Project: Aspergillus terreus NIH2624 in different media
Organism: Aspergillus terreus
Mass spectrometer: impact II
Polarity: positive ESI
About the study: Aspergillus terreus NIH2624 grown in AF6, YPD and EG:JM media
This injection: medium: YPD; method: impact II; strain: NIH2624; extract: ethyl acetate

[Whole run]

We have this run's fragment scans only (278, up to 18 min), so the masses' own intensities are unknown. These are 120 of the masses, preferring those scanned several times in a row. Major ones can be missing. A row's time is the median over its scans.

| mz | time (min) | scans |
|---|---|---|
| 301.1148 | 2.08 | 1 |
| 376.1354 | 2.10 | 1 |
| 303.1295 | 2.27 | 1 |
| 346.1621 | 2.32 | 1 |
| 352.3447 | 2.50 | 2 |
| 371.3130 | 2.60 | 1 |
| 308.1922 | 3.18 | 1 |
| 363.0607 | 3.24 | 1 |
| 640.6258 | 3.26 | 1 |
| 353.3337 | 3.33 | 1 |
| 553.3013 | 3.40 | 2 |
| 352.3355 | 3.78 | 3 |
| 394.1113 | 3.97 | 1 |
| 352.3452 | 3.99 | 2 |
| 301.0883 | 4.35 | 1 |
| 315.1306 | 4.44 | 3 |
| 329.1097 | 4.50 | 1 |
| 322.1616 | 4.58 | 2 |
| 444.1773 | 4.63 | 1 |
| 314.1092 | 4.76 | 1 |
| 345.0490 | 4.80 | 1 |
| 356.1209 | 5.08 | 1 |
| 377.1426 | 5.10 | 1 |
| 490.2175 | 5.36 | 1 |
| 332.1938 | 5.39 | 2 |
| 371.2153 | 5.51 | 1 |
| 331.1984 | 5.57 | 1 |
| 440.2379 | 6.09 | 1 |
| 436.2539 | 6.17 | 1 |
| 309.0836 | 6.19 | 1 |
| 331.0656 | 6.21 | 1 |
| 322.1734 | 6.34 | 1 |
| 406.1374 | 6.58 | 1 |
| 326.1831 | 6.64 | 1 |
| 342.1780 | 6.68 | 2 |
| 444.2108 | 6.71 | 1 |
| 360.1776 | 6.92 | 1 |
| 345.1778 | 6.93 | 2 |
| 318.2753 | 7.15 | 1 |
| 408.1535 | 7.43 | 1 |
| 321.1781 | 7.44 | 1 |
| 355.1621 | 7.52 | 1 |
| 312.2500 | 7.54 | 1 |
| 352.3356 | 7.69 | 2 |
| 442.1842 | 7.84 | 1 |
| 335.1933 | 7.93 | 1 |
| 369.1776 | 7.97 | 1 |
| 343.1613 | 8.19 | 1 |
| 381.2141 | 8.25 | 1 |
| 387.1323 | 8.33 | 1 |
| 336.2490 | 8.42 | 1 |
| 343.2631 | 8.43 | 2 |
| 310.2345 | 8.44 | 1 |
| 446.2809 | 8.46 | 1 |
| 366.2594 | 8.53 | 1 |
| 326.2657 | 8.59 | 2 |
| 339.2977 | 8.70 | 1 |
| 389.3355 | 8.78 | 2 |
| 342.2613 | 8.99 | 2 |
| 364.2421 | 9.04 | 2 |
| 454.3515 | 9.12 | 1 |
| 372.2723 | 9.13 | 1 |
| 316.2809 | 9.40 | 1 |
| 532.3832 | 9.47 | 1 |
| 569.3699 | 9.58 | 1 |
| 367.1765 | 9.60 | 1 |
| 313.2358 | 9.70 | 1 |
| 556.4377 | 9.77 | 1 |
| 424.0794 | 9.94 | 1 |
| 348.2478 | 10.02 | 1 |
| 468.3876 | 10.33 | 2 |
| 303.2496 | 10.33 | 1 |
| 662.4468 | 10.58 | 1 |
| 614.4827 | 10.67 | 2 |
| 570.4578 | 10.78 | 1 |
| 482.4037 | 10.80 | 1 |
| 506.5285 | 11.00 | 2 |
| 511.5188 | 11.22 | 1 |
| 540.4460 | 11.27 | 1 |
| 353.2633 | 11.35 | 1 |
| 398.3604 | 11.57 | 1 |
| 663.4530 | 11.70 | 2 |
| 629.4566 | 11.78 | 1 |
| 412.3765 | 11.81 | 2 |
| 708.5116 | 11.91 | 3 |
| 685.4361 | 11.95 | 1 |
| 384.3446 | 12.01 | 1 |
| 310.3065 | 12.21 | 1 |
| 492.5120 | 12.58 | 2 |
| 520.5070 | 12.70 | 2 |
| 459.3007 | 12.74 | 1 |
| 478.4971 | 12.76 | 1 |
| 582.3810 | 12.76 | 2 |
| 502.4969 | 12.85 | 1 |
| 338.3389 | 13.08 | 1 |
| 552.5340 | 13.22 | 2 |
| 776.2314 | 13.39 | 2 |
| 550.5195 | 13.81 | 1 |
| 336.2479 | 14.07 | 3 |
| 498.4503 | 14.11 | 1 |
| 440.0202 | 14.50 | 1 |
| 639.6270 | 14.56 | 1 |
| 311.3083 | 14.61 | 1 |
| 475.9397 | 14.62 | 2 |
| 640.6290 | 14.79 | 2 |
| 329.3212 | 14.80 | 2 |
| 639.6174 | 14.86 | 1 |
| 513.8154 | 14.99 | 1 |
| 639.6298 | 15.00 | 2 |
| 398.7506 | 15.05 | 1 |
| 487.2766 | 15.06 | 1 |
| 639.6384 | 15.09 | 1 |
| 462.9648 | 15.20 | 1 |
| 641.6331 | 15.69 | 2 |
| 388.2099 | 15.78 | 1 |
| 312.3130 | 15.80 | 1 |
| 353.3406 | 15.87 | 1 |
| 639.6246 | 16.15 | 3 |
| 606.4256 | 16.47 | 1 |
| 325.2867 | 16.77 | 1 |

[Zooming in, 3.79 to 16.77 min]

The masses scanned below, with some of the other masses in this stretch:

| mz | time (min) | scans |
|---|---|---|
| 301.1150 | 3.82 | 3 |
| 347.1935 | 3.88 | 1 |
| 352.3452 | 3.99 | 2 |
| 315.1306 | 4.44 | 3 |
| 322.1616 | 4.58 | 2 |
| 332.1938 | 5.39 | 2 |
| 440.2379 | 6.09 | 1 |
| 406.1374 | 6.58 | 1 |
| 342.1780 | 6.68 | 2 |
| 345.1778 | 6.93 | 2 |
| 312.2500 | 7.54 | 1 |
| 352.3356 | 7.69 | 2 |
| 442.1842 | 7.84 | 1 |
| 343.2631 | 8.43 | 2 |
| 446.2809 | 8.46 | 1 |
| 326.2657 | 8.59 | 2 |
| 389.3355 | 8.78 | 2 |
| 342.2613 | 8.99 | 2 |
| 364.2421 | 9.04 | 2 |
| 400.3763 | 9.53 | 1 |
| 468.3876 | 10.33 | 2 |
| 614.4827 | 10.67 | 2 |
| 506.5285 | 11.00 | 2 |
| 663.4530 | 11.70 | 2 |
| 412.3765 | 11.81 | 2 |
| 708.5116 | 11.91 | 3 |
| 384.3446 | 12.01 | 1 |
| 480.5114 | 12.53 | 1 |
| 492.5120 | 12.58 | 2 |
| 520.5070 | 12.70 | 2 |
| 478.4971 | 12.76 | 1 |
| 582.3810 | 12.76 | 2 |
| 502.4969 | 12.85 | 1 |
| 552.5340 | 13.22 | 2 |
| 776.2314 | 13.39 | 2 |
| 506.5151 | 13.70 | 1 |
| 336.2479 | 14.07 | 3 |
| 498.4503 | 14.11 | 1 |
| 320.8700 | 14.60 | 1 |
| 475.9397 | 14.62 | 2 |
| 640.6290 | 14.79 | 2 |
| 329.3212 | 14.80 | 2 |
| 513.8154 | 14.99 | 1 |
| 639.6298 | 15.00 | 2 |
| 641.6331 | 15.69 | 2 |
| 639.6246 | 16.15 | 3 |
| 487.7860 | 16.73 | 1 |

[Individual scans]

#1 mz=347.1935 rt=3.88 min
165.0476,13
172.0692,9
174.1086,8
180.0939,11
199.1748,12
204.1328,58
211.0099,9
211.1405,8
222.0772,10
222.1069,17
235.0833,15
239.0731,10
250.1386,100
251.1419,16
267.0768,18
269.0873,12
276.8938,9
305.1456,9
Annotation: Best ion formula, uncertain: C17H28N2NaO4+. Another ion of the same compound would help confirm this. Much of the strong signal is not assigned to this ion.

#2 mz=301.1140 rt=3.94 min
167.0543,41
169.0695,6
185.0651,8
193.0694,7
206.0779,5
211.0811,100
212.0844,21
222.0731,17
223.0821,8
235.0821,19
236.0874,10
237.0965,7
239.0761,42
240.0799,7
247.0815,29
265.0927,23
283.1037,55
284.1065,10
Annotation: Likely calcium adduct ion: CaC7H23N3O7+. Confidence 0.72.

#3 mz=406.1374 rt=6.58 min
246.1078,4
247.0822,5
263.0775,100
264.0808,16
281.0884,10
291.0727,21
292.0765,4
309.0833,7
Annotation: Best ion formula, uncertain: C22H20N3O5+.

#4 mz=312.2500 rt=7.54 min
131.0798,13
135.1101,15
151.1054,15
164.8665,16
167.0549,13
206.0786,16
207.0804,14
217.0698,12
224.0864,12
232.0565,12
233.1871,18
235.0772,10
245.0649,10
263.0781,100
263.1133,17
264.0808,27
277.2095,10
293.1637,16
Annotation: Best ion formula, uncertain: C18H34NO3+. A better scan would help confirm this. Much of the strong signal is not assigned to this ion.

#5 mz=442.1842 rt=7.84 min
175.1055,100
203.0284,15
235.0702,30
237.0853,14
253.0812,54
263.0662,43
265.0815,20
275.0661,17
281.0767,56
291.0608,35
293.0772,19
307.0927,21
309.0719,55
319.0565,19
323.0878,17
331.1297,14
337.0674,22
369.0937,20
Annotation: Best ion formula, uncertain: C24H28NO7+. Another ion of the same compound would help confirm this. Much of the strong signal is not assigned to this ion.

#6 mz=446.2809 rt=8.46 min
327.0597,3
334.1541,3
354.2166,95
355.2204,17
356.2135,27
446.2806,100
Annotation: Best ion formula, uncertain: C27H41ClNO2+.

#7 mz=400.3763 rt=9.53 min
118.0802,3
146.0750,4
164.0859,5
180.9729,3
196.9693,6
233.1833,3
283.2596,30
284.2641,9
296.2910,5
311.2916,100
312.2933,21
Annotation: Best ion formula, uncertain: C24H50NO3+.

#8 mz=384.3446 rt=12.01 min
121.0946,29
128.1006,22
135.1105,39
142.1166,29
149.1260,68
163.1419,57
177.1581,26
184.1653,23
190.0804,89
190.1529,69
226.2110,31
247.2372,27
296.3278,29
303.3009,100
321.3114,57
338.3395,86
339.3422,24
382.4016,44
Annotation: Best ion formula, uncertain: C23H46NO3+. A better scan would help confirm this. Much of the strong signal is not assigned to this ion.

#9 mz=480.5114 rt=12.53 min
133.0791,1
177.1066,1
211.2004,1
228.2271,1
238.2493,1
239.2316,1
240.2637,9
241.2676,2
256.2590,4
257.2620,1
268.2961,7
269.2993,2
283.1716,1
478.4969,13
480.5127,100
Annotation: Best ion formula, uncertain: C32H66NO+.

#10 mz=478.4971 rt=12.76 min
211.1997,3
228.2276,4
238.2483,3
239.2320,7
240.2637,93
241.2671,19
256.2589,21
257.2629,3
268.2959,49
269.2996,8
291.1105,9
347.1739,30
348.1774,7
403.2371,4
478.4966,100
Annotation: Best ion formula, uncertain: C32H64NO+. Much of the strong signal is not assigned to this ion.

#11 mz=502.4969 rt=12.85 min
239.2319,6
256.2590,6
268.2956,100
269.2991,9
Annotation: Best ion formula, uncertain: C32H65NNaO+. Another ion of the same compound would help confirm this. Much of the strong signal is not assigned to this ion.

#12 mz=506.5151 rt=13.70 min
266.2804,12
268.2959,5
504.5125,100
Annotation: Likely inorganic or metal-containing ion. Confidence 0.80.

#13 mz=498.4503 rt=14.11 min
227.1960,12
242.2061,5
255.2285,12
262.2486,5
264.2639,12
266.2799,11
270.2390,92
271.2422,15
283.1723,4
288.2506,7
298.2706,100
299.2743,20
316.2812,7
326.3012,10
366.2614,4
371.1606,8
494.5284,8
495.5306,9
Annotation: The ion is C30H60NO4+. Much of the strong signal is not assigned to this ion.

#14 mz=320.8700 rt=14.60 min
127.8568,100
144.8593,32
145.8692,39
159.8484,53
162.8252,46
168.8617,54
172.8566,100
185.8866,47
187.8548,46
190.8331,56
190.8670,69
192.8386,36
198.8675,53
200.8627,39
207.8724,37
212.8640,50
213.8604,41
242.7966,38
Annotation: Likely inorganic or metal-containing ion. Confidence 0.65.

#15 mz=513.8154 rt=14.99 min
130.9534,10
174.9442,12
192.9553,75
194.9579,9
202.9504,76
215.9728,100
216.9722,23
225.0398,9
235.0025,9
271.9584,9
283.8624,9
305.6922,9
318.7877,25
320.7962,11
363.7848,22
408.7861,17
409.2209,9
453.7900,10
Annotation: Likely inorganic or metal-containing ion. Confidence 0.65.

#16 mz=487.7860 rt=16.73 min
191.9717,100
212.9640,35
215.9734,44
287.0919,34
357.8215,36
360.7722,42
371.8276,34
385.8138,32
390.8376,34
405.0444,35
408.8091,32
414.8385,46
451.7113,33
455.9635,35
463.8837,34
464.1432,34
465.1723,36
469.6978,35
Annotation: Likely inorganic or metal-containing ion. Confidence 0.65.

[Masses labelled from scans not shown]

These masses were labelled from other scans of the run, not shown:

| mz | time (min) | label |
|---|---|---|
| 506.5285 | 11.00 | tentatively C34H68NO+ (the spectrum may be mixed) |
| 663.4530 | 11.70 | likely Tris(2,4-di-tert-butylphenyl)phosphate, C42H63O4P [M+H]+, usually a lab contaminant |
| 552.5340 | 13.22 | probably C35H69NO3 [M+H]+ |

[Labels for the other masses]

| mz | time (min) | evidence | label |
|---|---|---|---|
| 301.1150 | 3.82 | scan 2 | probably a calcium adduct ion |
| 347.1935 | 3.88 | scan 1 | tentatively C17H28N2NaO4+ (the spectrum may be mixed) |
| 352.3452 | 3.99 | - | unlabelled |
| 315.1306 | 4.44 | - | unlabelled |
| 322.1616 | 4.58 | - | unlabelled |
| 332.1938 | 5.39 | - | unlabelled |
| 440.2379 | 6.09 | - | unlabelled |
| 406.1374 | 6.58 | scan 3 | tentatively C22H20N3O5+ |
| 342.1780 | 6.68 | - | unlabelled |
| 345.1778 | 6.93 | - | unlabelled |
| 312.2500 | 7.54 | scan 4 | tentatively C18H34NO3+ (the spectrum may be mixed) |
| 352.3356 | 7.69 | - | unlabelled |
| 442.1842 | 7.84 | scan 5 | tentatively C24H28NO7+ (the spectrum may be mixed) |
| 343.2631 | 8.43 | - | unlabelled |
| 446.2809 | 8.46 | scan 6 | tentatively C27H41ClNO2+ |
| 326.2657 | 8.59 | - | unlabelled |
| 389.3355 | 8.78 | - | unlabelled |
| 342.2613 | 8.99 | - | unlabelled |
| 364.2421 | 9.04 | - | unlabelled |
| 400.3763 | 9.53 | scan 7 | tentatively C24H50NO3+ |
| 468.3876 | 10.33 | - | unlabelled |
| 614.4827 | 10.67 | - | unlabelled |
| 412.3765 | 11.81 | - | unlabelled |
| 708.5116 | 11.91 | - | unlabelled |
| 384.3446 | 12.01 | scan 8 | tentatively C23H46NO3+ (the spectrum may be mixed) |
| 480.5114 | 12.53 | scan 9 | tentatively C32H66NO+ |
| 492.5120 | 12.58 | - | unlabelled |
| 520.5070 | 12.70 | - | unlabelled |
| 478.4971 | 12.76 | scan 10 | tentatively C32H64NO+ (the spectrum may be mixed) |
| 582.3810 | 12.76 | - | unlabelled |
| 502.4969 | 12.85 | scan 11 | tentatively C32H65NNaO+ (the spectrum may be mixed) |
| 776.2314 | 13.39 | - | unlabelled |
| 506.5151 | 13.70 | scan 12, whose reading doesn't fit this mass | unlabelled |
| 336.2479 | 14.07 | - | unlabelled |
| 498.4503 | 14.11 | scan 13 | probably C30H60NO4+ (the spectrum may be mixed) |
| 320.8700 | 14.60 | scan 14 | probably an inorganic or metal-containing ion |
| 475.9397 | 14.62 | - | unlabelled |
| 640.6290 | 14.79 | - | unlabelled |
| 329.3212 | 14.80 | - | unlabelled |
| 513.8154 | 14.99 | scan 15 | probably an inorganic or metal-containing ion |
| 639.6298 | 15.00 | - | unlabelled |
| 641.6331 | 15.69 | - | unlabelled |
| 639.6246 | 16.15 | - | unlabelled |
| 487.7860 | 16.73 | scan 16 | probably an inorganic or metal-containing ion |